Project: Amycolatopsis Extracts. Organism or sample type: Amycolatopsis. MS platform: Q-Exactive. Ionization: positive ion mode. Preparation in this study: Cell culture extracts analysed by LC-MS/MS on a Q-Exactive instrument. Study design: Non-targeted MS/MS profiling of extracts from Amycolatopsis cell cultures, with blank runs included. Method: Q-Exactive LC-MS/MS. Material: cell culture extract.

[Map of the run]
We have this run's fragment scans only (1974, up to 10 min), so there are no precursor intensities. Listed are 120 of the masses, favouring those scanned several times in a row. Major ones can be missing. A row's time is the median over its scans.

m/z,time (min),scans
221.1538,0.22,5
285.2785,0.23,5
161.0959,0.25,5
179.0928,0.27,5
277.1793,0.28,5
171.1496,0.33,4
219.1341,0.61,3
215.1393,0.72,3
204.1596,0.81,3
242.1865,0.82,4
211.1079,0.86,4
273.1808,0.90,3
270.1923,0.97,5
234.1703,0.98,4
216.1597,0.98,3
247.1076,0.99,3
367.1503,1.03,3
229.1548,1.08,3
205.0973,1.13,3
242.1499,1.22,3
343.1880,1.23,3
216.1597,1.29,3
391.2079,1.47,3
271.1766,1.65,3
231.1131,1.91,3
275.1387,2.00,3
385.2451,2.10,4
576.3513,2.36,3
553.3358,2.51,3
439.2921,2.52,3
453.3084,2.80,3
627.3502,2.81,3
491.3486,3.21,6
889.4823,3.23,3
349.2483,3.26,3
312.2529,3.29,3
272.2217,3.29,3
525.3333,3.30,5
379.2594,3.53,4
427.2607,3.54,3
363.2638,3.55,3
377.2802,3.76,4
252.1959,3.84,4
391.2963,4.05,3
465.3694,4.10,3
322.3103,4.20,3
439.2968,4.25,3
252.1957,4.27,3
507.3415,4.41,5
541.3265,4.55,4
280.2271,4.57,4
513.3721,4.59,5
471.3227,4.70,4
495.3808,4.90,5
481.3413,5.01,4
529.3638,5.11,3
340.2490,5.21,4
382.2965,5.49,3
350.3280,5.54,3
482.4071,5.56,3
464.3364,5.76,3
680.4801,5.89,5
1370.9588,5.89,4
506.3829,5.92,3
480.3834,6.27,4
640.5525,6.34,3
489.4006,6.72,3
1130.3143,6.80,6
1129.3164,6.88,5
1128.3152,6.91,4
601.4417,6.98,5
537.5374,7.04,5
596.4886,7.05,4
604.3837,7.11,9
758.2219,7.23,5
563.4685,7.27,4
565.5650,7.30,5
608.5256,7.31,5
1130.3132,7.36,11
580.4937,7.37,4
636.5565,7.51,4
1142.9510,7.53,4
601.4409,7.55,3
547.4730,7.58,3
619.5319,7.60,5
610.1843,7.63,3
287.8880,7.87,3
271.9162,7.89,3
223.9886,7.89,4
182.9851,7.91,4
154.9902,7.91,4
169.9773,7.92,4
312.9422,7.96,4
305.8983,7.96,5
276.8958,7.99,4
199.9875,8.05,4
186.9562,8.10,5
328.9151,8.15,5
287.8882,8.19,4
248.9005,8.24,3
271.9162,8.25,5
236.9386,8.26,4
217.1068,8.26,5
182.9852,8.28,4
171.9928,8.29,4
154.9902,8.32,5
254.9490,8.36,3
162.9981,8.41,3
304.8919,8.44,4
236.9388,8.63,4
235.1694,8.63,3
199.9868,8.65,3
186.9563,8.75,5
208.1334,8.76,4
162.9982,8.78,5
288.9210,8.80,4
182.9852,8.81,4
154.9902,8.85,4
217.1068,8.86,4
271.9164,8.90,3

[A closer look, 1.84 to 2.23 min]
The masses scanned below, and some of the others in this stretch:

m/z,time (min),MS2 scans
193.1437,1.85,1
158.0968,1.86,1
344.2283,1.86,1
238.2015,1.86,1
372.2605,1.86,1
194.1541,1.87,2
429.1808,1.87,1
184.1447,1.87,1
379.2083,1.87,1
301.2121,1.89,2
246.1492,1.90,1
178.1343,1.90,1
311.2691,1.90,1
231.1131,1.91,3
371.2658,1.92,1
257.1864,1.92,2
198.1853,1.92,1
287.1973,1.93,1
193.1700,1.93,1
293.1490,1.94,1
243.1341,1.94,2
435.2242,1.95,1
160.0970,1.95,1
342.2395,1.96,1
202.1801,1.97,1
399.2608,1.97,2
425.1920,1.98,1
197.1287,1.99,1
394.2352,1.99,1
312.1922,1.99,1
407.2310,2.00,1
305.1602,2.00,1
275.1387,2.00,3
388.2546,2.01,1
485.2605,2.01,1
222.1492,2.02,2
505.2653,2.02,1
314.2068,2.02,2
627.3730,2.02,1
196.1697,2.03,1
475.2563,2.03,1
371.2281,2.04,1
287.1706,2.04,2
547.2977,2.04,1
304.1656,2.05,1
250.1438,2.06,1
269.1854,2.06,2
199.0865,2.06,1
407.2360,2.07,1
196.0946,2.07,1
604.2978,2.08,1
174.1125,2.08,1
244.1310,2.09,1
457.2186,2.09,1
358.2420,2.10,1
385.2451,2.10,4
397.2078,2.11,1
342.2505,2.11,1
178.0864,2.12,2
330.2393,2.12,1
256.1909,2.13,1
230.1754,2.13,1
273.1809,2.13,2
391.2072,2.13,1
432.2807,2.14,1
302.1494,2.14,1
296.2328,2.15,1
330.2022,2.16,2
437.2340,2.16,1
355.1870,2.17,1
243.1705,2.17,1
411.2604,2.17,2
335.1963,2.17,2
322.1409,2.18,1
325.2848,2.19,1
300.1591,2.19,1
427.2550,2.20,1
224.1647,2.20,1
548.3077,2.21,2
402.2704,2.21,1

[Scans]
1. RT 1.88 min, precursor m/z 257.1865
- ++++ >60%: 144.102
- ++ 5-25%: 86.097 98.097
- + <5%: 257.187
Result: C13H25N2O3+; most likely C13H24N2O3 as [M+H]+. No structure assigned. Likely class: Carboxylic acids and derivatives.
Chance of each structure for C13H24N2O3 [M+H]+: 1-(2-amino-4-methylpentanoyl)azepane-2-carboxylic acid, CC(C)CC(N)C(=O)N1CCCCCC1C(=O)O, p=0.10 | something else, p=0.90
Fragment ions: 86.097 = C5H12N+ (C8H13NO3 lost) | 98.097 = C6H12N+ (C7H13NO3 lost) | 144.102 = C7H14NO2+ (C6H11NO lost) | 257.187 = precursor

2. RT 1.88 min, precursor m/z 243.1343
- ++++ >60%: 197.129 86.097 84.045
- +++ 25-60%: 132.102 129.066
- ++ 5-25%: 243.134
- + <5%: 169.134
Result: C11H19N2O4+; most likely C11H18N2O4 as [M+H]+. No structure assigned. Likely class: Carboxylic acids and derivatives.
Chance of each structure for C11H18N2O4 [M+H]+: 3-(5-butan-2-yl-3,6-dioxopiperazin-2-yl)propanoic acid, CCC(C)C1NC(=O)C(CCC(=O)O)NC1=O, p=0.07 | PyroglutamylIsoleucine, CCC(C)C(NC(=O)C1CCC(=O)N1)C(=O)O, p=0.06 | Pyroglutamylleucine, CC(C)CC(NC(=O)C1CCC(=O)N1)C(=O)O, p=0.05 | something else, p=0.82
Fragment ions: 84.045 = C4H6NO+ (C7H13NO3 lost) | 86.097 = C5H12N+ (C6H7NO4 lost) | 129.066 = C5H9N2O2+ (C6H10O2 lost) | 132.102 = C6H14NO2+ (C5H5NO2 lost) | 169.134 = C9H17N2O+ (C2H2O3 lost) | 197.129 = C10H17N2O2+ (CH2O2 lost) | 243.134 = precursor

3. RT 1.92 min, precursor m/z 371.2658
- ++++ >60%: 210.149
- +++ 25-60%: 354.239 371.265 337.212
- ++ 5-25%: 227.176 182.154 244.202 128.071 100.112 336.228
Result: Likely N'-[6-[(6-amino-6-oxohexanoyl)amino]hexyl]hexanediamide, NC(=O)CCCCC(=O)NCCCCCCNC(=O)CCCCC(N)=O (C18H34N4O4, [M+H]+).
Chance of each structure for C18H34N4O4 [M+H]+: N'-[6-[(6-amino-6-oxohexanoyl)amino]hexyl]hexanediamide, NC(=O)CCCCC(=O)NCCCCCCNC(=O)CCCCC(N)=O, p=0.75 | something else, p=0.25
Fragment ions: 100.112 = C6H14N+ | 128.071 = C6H10NO2+ (piece *C(=O)CCCCC(N)=O) | 182.154 = C11H20NO+ (C7H15N3O3 lost) | 210.149 = C12H20NO2+ (C6H15N3O2 lost) | 227.176 = C12H23N2O2+ (piece *CCCCCCNC(=O)CCCCC(N)=O) | 244.202 = C12H26N3O2+ (piece *NCCCCCCNC(=O)CCCCC(N)=O) | 336.228 = C18H30N3O3+ (H2O + NH3 lost) | 354.239 = C18H32N3O4+ (NH3 lost) | 371.265 = precursor

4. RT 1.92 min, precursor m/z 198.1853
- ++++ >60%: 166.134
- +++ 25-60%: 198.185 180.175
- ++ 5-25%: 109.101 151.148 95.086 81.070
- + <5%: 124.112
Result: The ion is C12H24NO+.

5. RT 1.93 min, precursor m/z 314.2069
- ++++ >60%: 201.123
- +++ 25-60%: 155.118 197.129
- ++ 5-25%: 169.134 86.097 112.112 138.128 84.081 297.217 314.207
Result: The ion is C15H28N3O4+. Likely class: Carboxylic acids and derivatives.
Fragment ions: 84.081 = C5H10N+ | 86.097 = C5H12N+ | 112.112 = C7H14N+ | 138.128 = C9H16N+ (C6H12N2O4 lost) | 155.118 = C8H15N2O+ (C7H13NO3 lost) | 169.134 = C9H17N2O+ (C6H11NO3 lost) | 197.129 = C10H17N2O2+ (C5H11NO2 lost) | 201.123 = C9H17N2O3+ (C6H11NO lost) | 314.207 = precursor

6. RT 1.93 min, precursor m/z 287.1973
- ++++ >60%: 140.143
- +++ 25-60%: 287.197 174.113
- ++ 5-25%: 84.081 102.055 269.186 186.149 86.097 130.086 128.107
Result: C14H27N2O4+; most likely C14H26N2O4 as [M+H]+. No structure assigned. Likely class: Carboxylic acids and derivatives.
Fragment ions: 84.081 = C5H10N+ | 86.097 = C5H12N+ | 102.055 = C4H8NO2+ (C10H19NO2 lost) | 128.107 = C7H14NO+ (C7H13NO3 lost) | 130.086 = C6H12NO2+ (C8H15NO2 lost) | 140.143 = C9H18N+ (C5H9NO4 lost) | 174.113 = C8H16NO3+ (C6H11NO lost) | 186.149 = C10H20NO2+ (C4H7NO2 lost) | 269.186 = C14H25N2O3+ (H2O lost) | 287.197 = precursor

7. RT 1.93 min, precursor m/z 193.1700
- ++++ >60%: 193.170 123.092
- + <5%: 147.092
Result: C12H21N2+; most likely C12H20N2 as [M+H]+. No structure assigned.
Chance of each structure for C12H20N2 [M+H]+: Amiflamine, Cc1cc(N(C)C)ccc1CC(C)N, p=0.13 | something else, p=0.87
Fragment ions: 123.092 = C7H11N2+ (C5H10 lost) | 193.170 = precursor

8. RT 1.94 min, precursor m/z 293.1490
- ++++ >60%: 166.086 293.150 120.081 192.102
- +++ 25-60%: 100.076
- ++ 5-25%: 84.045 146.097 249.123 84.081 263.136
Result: C15H21N2O4+; most likely C15H20N2O4 as [M+H]+. No structure assigned. Likely class: Carboxylic acids and derivatives.
Fragment ions: 84.045 = C4H6NO+ | 84.081 = C5H10N+ | 100.076 = C5H10NO+ (C10H11NO3 lost) | 120.081 = C8H10N+ (C7H11NO4 lost) | 146.097 = C10H12N+ (C5H9NO4 lost) | 166.086 = C9H12NO2+ (C6H9NO2 lost) | 192.102 = C11H14NO2+ (C4H7NO2 lost) | 249.123 = C13H17N2O3+ (C2H4O lost) | 293.150 = precursor

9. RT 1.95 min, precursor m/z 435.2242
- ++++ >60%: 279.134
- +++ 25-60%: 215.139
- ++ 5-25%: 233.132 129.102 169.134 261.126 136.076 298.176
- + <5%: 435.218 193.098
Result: C21H31N4O6+; most likely C21H30N4O6 as [M+H]+. No structure assigned. This scan alone may not settle the call.
Fragment ions: 129.102 = C6H13N2O+ | 136.076 = C8H10NO+ | 169.134 = C9H17N2O+ | 215.139 = C10H19N2O3+ | 233.132 = C18H17+ | 261.126 = C19H17O+ | 279.134 = C14H19N2O4+ (C7H12N2O2 lost) | 298.176 = C14H24N3O4+ (C7H7NO2 lost)

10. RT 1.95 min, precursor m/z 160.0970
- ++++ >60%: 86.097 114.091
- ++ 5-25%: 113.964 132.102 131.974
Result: The ion is C7H14NO3+. Likely class: Carboxylic acids and derivatives.
Fragment ions: 86.097 = C5H12N+ (C2H2O3 lost) | 114.091 = C6H12NO+ (CH2O2 lost) | 132.102 = C6H14NO2+ (CO lost)

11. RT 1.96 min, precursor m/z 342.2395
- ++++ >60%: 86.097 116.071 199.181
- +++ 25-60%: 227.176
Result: C17H32N3O4+; most likely C17H31N3O4 as [M+H]+. No structure assigned.
Chance of each structure for C17H31N3O4 [M+H]+: Ile-Ile-Pro, CCC(C)C(N)C(=O)NC(C(=O)N1CCCC1C(=O)O)C(C)CC, p=0.10 | Leu-Leu-Pro, CC(C)CC(N)C(=O)NC(CC(C)C)C(=O)N1CCCC1C(=O)O, p=0.06 | Leu-Ile-Pro, CCC(C)C(NC(=O)C(N)CC(C)C)C(=O)N1CCCC1C(=O)O, p=0.05 | Ile-Leu-Pro, CCC(C)C(N)C(=O)NC(CC(C)C)C(=O)N1CCCC1C(=O)O, p=0.05 | something else, p=0.74
Fragment ions: 86.097 = C5H12N+ | 116.071 = C5H10NO2+ | 199.181 = C11H23N2O+ (C6H9NO3 lost) | 227.176 = C12H23N2O2+ (C5H9NO2 lost)

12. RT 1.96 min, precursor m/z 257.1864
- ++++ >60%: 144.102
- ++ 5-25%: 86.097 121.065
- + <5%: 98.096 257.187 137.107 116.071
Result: C13H25N2O3+; most likely C13H24N2O3 as [M+H]+. No structure assigned. Likely class: Carboxylic acids and derivatives.
Chance of each structure for C13H24N2O3 [M+H]+: 1-(2-amino-4-methylpentanoyl)azepane-2-carboxylic acid, CC(C)CC(N)C(=O)N1CCCCCC1C(=O)O, p=0.10 | something else, p=0.90
Fragment ions: 86.097 = C5H12N+ (C8H13NO3 lost) | 98.096 = C6H12N+ (C7H13NO3 lost) | 121.065 = C8H9O+ | 144.102 = C7H14NO2+ (C6H11NO lost) | 257.187 = precursor

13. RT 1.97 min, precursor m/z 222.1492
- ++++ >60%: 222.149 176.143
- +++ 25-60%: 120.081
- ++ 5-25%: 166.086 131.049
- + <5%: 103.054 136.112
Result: The ion is C13H20NO2+. This scan alone may not settle the call.
Fragment ions: 120.081 = C8H10N+ (C5H10O2 lost) | 166.086 = C9H12NO2+ (C4H8 lost) | 176.143 = C12H18N+ (CH2O2 lost) | 222.149 = precursor

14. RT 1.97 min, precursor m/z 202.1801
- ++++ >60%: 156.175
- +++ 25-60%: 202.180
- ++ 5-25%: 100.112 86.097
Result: C11H24NO2+; most likely C11H23NO2 as [M+H]+. No structure assigned. Likely class: Carboxylic acids and derivatives.
Fragment ions: 86.097 = C5H12N+ (C6H12O2 lost) | 100.112 = C6H14N+ (C5H10O2 lost) | 156.175 = C10H22N+ (CH2O2 lost) | 202.180 = precursor

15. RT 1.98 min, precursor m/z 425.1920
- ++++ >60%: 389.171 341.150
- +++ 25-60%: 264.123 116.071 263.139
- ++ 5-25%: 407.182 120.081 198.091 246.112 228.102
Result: C20H29N2O8+; most likely C20H28N2O8 as [M+H]+. No structure assigned. Likely class: Carboxylic acids and derivatives.
Chance of each structure for C20H28N2O8 [M+H]+: O=C(CNC(Cc1ccccc1)C(=O)N1CCCC1C(=O)O)C(O)C(O)C(O)CO (in silico), p=0.13 | O=C(O)C1CCCN1C(=O)C(Cc1ccccc1)NCC1(O)OC(CO)C(O)C1O (in silico), p=0.04 | something else, p=0.83
Fragment ions: 116.071 = C5H10NO2+ | 120.081 = C8H10N+ | 198.091 = C13H12NO+ | 228.102 = C14H14NO2+ (C6H15NO6 lost) | 246.112 = C14H16NO3+ (C6H13NO5 lost) | 263.139 = C14H19N2O3+ (C6H10O5 lost) | 264.123 = C14H18NO4+ (C6H11NO4 lost) | 341.150 = C19H21N2O4+ | 389.171 = C20H25N2O6+ (2 H2O lost) | 407.182 = C20H27N2O7+ (H2O lost)

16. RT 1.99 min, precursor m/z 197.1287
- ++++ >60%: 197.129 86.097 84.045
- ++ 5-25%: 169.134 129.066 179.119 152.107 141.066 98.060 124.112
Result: The ion is C10H17N2O2+. Likely class: Carboxylic acids and derivatives. May be an in-source fragment.
Fragment ions: 84.045 = C4H6NO+ (C6H11NO lost) | 86.097 = C5H12N+ (C5H5NO2 lost) | 98.060 = C5H8NO+ (C5H9NO lost) | 124.112 = C8H14N+ (C2H3NO2 lost) | 129.066 = C5H9N2O2+ (C5H8 lost) | 141.066 = C6H9N2O2+ (C4H8 lost) | 152.107 = C9H14NO+ (CH3NO lost) | 169.134 = C9H17N2O+ (CO lost) | 179.119 = C10H15N2O+ (H2O lost) | 197.129 = precursor

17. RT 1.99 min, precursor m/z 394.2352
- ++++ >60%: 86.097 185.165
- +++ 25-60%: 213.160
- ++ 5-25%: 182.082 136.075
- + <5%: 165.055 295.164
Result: [M+H]+ of C20H31N3O5; a weak lead is Leu-Val-Tyr, CC(C)CC(N)C(=O)NC(C(=O)NC(Cc1ccc(O)cc1)C(=O)O)C(C)C or something close to it. Likely class: Polypeptides.
Chance of each structure for C20H31N3O5 [M+H]+: Leu-Val-Tyr, CC(C)CC(N)C(=O)NC(C(=O)NC(Cc1ccc(O)cc1)C(=O)O)C(C)C, p=0.41 | Ile-Val-Tyr, CCC(C)C(N)C(=O)NC(C(=O)NC(Cc1ccc(O)cc1)C(=O)O)C(C)C, p=0.12 | something else, p=0.47
Fragment ions: 86.097 = C5H12N+ | 136.075 = C8H10NO+ | 165.055 = C9H9O3+ | 182.082 = C9H12NO3+ | 185.165 = C10H21N2O+ | 213.160 = C11H21N2O2+ (C9H11NO3 lost)

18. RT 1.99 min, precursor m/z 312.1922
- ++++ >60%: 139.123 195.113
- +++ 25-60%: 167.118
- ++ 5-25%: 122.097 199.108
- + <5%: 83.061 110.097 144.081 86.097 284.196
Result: Best ion formula, uncertain: C15H26N3O4+. This ion alone may not settle the call.
Fragment ions: 83.061 = C4H7N2+ | 122.097 = C8H12N+ (C7H14N2O4 lost) | 139.123 = C8H15N2+ (C7H11NO4 lost) | 167.118 = C9H15N2O+ (C6H11NO3 lost) | 195.113 = C10H15N2O2+ (C5H11NO2 lost) | 199.108 = C9H15N2O3+ (C6H11NO lost)

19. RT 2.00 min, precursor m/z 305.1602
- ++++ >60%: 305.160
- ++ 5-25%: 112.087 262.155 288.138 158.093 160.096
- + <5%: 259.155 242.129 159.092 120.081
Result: Precursor loses HNCO to 262.155, CH2O2 to 259.155. Small ions: 159.092 C10H11N2+, 120.081 C8H10N+.

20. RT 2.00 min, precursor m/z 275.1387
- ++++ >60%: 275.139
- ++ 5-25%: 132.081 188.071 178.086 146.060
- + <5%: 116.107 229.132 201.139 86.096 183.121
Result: Tentatively O=C(O)C1CCCN1C(=O)C1CNc2ccccc2C1 (C15H18N2O3, [M+H]+). Likely class: Carboxylic acids and derivatives. This scan alone may not settle the call.
Chance of each structure for C15H18N2O3 [M+H]+: O=C(O)C1CCCN1C(=O)C1CNc2ccccc2C1, p=0.59 | O=C(O)C1CCCN1C(=O)C1Cc2ccccc2CN1, p=0.04 | something else, p=0.37
Fragment ions: 86.096 = C5H12N+ (C10H7NO3 lost) | 116.107 = C6H14NO+ (C9H5NO2 lost) | 132.081 = C9H10N+ (C6H9NO3 lost) | 146.060 = C9H8NO+ (C6H11NO2 lost) | 178.086 = C10H12NO2+ (C5H7NO lost) | 188.071 = C11H10NO2+ (C4H9NO lost) | 201.139 = C13H17N2+ (C2H2O3 lost) | 229.132 = C14H17N2O+ (CH2O2 lost) | 275.139 = precursor

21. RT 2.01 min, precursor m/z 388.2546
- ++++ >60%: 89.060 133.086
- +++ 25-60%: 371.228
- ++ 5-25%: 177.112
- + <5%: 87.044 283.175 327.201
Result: Best structure, with high confidence: Octaethylene glycol, OCCOCCOCCOCCOCCOCCOCCOCCO (C16H34O9, [M+NH4]+). Likely class: Organooxygen compounds.
Chance of each structure for C16H34O9 [M+NH4]+: Octaethylene glycol, OCCOCCOCCOCCOCCOCCOCCOCCO, p=0.91 | something else, p=0.09
Fragment ions: 89.060 = C4H9O2+ (piece *CCOCCO) | 133.086 = C6H13O3+ (piece *CCOCCOCCO) | 177.112 = C8H17O4+ (piece *CCOCCOCCOCCO) | 371.228 = C16H35O9+ (NH3 lost)

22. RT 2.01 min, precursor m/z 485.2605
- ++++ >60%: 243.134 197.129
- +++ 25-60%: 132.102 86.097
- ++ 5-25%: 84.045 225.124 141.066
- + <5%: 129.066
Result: Comes out with scan 2, and the two masses fit one molecule, C11H18N2O4, as [M+H]+ there and [2M+H]+ here. The ion is then C22H37N4O8+.
Fragment ions: 84.045 = C4H6NO+ | 86.097 = C5H12N+ | 129.066 = C5H9N2O2+ | 132.102 = C6H14NO2+ | 141.066 = C6H9N2O2+ | 197.129 = C10H17N2O2+ | 225.124 = C11H17N2O3+ | 243.134 = C11H19N2O4+

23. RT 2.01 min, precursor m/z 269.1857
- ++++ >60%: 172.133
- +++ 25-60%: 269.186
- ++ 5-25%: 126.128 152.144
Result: Best ion formula, uncertain: C14H25N2O3+.
Fragment ions: 126.128 = C8H16N+ (C6H9NO3 lost) | 152.144 = C10H18N+ (C4H7NO3 lost) | 172.133 = C9H18NO2+ (C5H7NO lost) | 269.186 = precursor

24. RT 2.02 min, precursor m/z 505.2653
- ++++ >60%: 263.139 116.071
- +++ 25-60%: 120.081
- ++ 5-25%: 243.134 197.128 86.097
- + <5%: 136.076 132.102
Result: The ion is C25H37N4O7+.
Fragment ions: 86.097 = C5H12N+ | 116.071 = C5H10NO2+ | 120.081 = C8H10N+ | 132.102 = C6H14NO2+ | 136.076 = C8H10NO+ | 197.128 = C10H17N2O2+ | 243.134 = C11H19N2O4+ | 263.139 = C14H19N2O3+

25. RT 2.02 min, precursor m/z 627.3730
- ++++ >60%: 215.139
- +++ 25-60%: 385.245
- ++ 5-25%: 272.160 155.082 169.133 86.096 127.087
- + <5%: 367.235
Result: Best ion formula, uncertain: C29H51N6O9+.
Fragment ions: 86.096 = C5H12N+ | 127.087 = C6H11N2O+ | 155.082 = C7H11N2O2+ | 169.133 = C9H17N2O+ | 215.139 = C10H19N2O3+ | 272.160 = C12H22N3O4+

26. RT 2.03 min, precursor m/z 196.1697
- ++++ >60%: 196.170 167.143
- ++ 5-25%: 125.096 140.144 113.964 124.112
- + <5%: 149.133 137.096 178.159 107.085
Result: The ion is C12H22NO+.
Fragment ions: 107.085 = C8H11+ (C4H11NO lost) | 124.112 = C8H14N+ (C4H8O lost) | 125.096 = C8H13O+ (C4H9N lost) | 137.096 = C9H13O+ (C3H9N lost) | 140.144 = C9H18N+ (C3H4O lost) | 149.133 = C11H17+ (CH5NO lost) | 167.143 = C11H19O+ (CH3N lost) | 178.159 = C12H20N+ (H2O lost) | 196.170 = precursor

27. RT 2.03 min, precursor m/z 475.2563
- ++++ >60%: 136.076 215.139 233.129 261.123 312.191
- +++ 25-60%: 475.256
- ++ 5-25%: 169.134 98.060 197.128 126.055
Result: C24H35N4O6+; most likely C24H34N4O6 as [M+H]+. No structure assigned. This scan alone may not settle the call.
Chance of each structure for C24H34N4O6 [M+H]+: CC(C)C(N)C(=O)N1CCCC1C(=O)NC(Cc1ccc(O)cc1)C(=O)N1CCCC1C(=O)O (in silico), p=0.16 | something else, p=0.84
Fragment ions: 98.060 = C5H8NO+ | 126.055 = C6H8NO2+ | 136.076 = C8H10NO+ | 169.134 = C9H17N2O+ | 197.128 = C10H17N2O2+ | 215.139 = C10H19N2O3+ | 233.129 = C13H17N2O2+ | 261.123 = C14H17N2O3+ | 312.191 = C15H26N3O4+ (C9H9NO2 lost) | 475.256 = precursor

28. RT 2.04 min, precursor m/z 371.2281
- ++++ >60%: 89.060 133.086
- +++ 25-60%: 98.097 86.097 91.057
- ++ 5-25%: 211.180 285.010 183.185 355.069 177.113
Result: Comes out with scan 21, and together they fit one molecule, C16H34O9, as [M+NH4]+ there and [M+H]+ here. Going by this scan only: Small ions: 98.097 C6H12N+, 89.060 C4H9O2+, 86.097 C5H12N+.

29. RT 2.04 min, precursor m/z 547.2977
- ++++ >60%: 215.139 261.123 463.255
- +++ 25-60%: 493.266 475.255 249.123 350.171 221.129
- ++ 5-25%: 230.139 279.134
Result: C24H43N4O10+; most likely C24H42N4O10 as [M+H]+. No structure assigned.
Fragment ions: 215.139 = C10H19N2O3+ | 221.129 = C12H17N2O2+ | 230.139 = C11H20NO4+ | 249.123 = C13H17N2O3+ | 261.123 = C14H17N2O3+ | 279.134 = C14H19N2O4+ | 350.171 = C19H26O6+• | 493.266 = C24H37N4O7+ (3 H2O lost)

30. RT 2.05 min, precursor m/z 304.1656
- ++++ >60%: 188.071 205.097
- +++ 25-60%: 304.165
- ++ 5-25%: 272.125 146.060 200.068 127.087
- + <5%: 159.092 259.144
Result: [M+H]+ of C16H21N3O3; a weak lead is Val-trp, CC(C)C(N)C(=O)NC(Cc1c[nH]c2ccccc12)C(=O)O or something close to it. Likely class: Carboxylic acids and derivatives.
Fragment ions: 127.087 = C6H11N2O+ (C10H11NO2 lost) | 146.060 = C9H8NO+ (C7H14N2O2 lost) | 159.092 = C10H11N2+ (C6H11NO3 lost) | 188.071 = C11H10NO2+ (C5H12N2O lost) | 205.097 = C11H13N2O2+ (C5H9NO lost) | 259.144 = C15H19N2O2+ (CH3NO lost) | 304.165 = precursor

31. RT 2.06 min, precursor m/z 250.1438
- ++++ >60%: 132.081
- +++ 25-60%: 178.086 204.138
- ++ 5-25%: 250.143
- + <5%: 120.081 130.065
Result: The ion is C14H20NO3+. Likely class: Carboxylic acids and derivatives.
Fragment ions: 132.081 = C9H10N+ (C5H10O3 lost) | 178.086 = C10H12NO2+ (C4H8O lost) | 204.138 = C13H18NO+ (CH2O2 lost) | 250.143 = precursor

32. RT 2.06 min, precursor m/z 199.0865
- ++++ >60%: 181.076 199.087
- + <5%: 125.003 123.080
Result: C12H11N2O+; most likely C12H10N2O as [M+H]+. No structure assigned.
Chance of each structure for C12H10N2O [M+H]+: OCc1nccc2c1[nH]c1ccccc12, p=0.18 | 9H-pyrido[3,4-b]indol-3-ylmethanol, OCc1cc2c(cn1)[nH]c1ccccc12, p=0.09 | something else, p=0.73
Fragment ions: 181.076 = C12H9N2+ (H2O lost) | 199.087 = precursor

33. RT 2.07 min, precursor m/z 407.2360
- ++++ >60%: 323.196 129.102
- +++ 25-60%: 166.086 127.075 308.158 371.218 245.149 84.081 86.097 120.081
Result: Small ions: 120.081 C8H10N+, 86.097 C5H12N+, 84.081 C5H10N+.

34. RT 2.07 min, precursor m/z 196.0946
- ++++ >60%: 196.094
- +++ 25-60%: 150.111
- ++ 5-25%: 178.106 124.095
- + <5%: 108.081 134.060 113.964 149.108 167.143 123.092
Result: The ion is C8H15NNaO3+. This ion alone may not settle the call.

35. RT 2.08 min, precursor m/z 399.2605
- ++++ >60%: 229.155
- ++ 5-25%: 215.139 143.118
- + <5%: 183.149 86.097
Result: [M+H]+ of C19H34N4O5; a weak lead is CCC(C)C(NC(=O)C1CCCN1C(=O)C(NC(=O)C(C)N)C(C)C)C(=O)O or something close to it.
Chance of each structure for C19H34N4O5 [M+H]+: CCC(C)C(NC(=O)C1CCCN1C(=O)C(NC(=O)C(C)N)C(C)C)C(=O)O, p=0.17 | something else, p=0.83
Fragment ions: 143.118 = C7H15N2O+ | 183.149 = C10H19N2O+ | 215.139 = C10H19N2O3+ (C9H16N2O2 lost) | 229.155 = C11H21N2O3+ (C8H14N2O2 lost)

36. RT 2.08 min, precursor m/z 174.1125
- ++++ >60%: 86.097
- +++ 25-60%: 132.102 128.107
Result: [M+H]+ of C8H15NO3; a weak lead is N-acetyl-l-leucine, CC(=O)NC(CC(C)C)C(=O)O or something close to it. Likely class: Carboxylic acids and derivatives.
Fragment ions: 86.097 = C5H12N+ (C3H4O3 lost) | 128.107 = C7H14NO+ (CH2O2 lost) | 132.102 = C6H14NO2+ (C2H2O lost)

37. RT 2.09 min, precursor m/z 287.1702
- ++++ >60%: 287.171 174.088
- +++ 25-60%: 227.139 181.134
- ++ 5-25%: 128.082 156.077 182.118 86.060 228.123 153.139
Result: C12H23N4O4+; most likely C12H22N4O4 as [M+H]+. No structure assigned. Likely class: Carboxylic acids and derivatives.
Fragment ions: 86.060 = C4H8NO+ | 128.082 = C5H10N3O+ (C7H13NO3 lost) | 153.139 = C9H17N2+ (C3H6N2O4 lost) | 156.077 = C6H10N3O2+ (C6H13NO2 lost) | 174.088 = C6H12N3O3+ (C6H11NO lost) | 181.134 = C10H17N2O+ (C2H6N2O3 lost) | 182.118 = C10H16NO2+ (C2H7N3O2 lost) | 227.139 = C11H19N2O3+ (CH4N2O lost) | 228.123 = C11H18NO4+ (CH5N3 lost) | 287.171 = precursor

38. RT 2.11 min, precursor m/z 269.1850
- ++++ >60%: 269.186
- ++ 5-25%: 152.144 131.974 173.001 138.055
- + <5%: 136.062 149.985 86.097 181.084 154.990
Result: Small ions: 152.144 C10H18N+, 86.097 C5H12N+.

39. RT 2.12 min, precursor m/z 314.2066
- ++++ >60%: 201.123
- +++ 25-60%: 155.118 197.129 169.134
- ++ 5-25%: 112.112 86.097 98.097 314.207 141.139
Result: C15H28N3O4+; most likely C15H27N3O4 as [M+H]+. No structure assigned. Likely class: Carboxylic acids and derivatives.
Fragment ions: 86.097 = C5H12N+ | 98.097 = C6H12N+ | 112.112 = C7H14N+ | 141.139 = C8H17N2+ (C7H11NO4 lost) | 155.118 = C8H15N2O+ (C7H13NO3 lost) | 169.134 = C9H17N2O+ (C6H11NO3 lost) | 197.129 = C10H17N2O2+ (C5H11NO2 lost) | 201.123 = C9H17N2O3+ (C6H11NO lost) | 314.207 = precursor

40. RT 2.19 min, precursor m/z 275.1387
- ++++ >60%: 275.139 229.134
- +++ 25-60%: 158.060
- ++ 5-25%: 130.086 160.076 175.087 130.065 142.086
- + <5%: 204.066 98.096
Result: C15H19N2O3+; most likely C15H18N2O3 as [M+H]+. No structure assigned. Likely class: Carboxylic acids and derivatives.
Chance of each structure for C15H18N2O3 [M+H]+: CC(C)C1NC(C(=O)O)CC12C(=O)Nc1ccccc12 (in silico), p=0.16 | something else, p=0.84
Fragment ions: 98.096 = C6H12N+ (C9H7NO3 lost) | 130.065 = C9H8N+ (C6H11NO3 lost) | 130.086 = C6H12NO2+ (C9H7NO lost) | 142.086 = C7H12NO2+ (C8H7NO lost) | 158.060 = C10H8NO+ (C5H11NO2 lost) | 160.076 = C10H10NO+ (C5H9NO2 lost) | 175.087 = C10H11N2O+ (C5H8O2 lost) | 204.066 = C11H10NO3+ (C4H9N lost) | 229.134 = C14H17N2O+ (CH2O2 lost) | 275.139 = precursor

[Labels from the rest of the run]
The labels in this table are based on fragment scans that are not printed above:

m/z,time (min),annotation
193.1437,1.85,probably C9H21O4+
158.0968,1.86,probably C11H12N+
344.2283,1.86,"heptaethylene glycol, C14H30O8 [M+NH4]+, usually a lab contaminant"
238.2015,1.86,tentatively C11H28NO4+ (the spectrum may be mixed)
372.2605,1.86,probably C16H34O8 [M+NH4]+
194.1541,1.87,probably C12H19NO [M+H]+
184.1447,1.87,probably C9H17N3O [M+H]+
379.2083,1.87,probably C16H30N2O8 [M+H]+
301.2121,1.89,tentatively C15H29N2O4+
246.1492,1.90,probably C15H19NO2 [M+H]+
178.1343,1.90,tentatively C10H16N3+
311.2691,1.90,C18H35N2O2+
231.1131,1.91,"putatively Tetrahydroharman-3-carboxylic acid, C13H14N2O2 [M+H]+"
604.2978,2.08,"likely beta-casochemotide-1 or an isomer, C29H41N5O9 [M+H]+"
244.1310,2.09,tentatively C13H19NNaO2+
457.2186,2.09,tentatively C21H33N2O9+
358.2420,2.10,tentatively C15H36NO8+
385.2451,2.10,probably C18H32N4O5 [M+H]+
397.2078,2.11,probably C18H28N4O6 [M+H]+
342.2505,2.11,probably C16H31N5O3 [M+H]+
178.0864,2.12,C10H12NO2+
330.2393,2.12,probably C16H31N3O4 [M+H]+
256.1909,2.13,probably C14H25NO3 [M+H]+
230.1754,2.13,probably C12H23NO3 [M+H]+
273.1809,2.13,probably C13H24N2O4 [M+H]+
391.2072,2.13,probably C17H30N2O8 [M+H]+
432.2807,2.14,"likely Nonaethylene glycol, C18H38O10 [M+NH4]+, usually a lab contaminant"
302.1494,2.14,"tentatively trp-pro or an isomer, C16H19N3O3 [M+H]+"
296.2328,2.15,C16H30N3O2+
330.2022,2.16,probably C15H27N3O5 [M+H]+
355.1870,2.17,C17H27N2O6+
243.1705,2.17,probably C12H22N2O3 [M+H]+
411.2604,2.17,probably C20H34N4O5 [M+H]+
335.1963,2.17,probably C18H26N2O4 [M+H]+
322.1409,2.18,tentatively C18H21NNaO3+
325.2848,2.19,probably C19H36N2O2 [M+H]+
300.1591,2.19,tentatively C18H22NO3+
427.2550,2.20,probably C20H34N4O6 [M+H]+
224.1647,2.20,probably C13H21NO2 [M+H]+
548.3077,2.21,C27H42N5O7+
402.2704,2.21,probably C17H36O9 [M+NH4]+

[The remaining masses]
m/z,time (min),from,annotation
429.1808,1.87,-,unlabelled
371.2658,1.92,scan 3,"likely N'-[6-[(6-amino-6-oxohexanoyl)amino]hexyl]hexanediamide, C18H34N4O4 [M+H]+, usually a lab contaminant"
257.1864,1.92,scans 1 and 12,probably C13H24N2O3 [M+H]+
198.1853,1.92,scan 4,probably C12H24NO+
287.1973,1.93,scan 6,probably C14H26N2O4 [M+H]+
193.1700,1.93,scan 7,probably C12H20N2 [M+H]+
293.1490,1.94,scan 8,probably C15H20N2O4 [M+H]+
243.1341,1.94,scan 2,probably C11H18N2O4 [M+H]+
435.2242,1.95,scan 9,probably C21H30N4O6 [M+H]+
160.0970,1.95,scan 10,C7H14NO3+
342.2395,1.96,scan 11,probably C17H31N3O4 [M+H]+
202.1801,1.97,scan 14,probably C11H23NO2 [M+H]+
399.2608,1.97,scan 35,"tentatively CCC(C)C(NC(=O)C1CCCN1C(=O)C(NC(=O)C(C)N)C(C)C)C(=O)O or an isomer, C19H34N4O5 [M+H]+"
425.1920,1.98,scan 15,probably C20H28N2O8 [M+H]+
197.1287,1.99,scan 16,C10H17N2O2+
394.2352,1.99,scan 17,"tentatively Leu-Val-Tyr or an isomer, C20H31N3O5 [M+H]+"
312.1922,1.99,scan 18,tentatively C15H26N3O4+
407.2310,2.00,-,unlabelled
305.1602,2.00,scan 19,unlabelled
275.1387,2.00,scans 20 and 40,"tentatively O=C(O)C1CCCN1C(=O)C1CNc2ccccc2C1, C15H18N2O3 [M+H]+"
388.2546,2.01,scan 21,"Octaethylene glycol, C16H34O9 [M+NH4]+, usually a lab contaminant"
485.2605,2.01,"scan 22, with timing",probably [2M+H]+ of the molecule that gives 243.1341 (C11H18N2O4)
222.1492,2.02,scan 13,probably C13H20NO2+
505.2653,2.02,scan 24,C25H37N4O7+
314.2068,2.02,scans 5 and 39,probably C15H27N3O4 [M+H]+
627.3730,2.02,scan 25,tentatively C29H51N6O9+
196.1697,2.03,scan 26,C12H22NO+
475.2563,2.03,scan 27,probably C24H34N4O6 [M+H]+
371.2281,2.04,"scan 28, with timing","probably [M+H]+ of the molecule that gives 388.2546 (Octaethylene glycol), usually a lab contaminant"
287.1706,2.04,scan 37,probably C12H22N4O4 [M+H]+
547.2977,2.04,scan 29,probably C24H42N4O10 [M+H]+
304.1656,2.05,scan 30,"tentatively Val-trp or an isomer, C16H21N3O3 [M+H]+"
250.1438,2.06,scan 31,C14H20NO3+
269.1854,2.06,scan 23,tentatively C14H25N2O3+
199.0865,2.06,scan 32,probably C12H10N2O [M+H]+
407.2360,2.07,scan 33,unlabelled
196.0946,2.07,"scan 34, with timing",probably [M+Na]+ of the molecule that gives 174.1125 (tentatively N-acetyl-l-leucine or an isomer)
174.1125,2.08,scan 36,"tentatively N-acetyl-l-leucine or an isomer, C8H15NO3 [M+H]+"
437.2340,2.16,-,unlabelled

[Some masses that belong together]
- At 1.94 min, 2 masses probably come from one molecule, C11H18N2O4: 243.1341 [M+H]+ and 485.2605 [2M+H]+.
- At 2.01 min, 2 masses probably come from one molecule, Octaethylene glycol (C16H34O9), usually a lab contaminant: 388.2546 [M+NH4]+ and 371.2281 [M+H]+.
- At 2.08 min, 2 masses probably come from one molecule, tentatively N-acetyl-l-leucine or an isomer (C8H15NO3): 174.1125 [M+H]+ and 196.0946 [M+Na]+.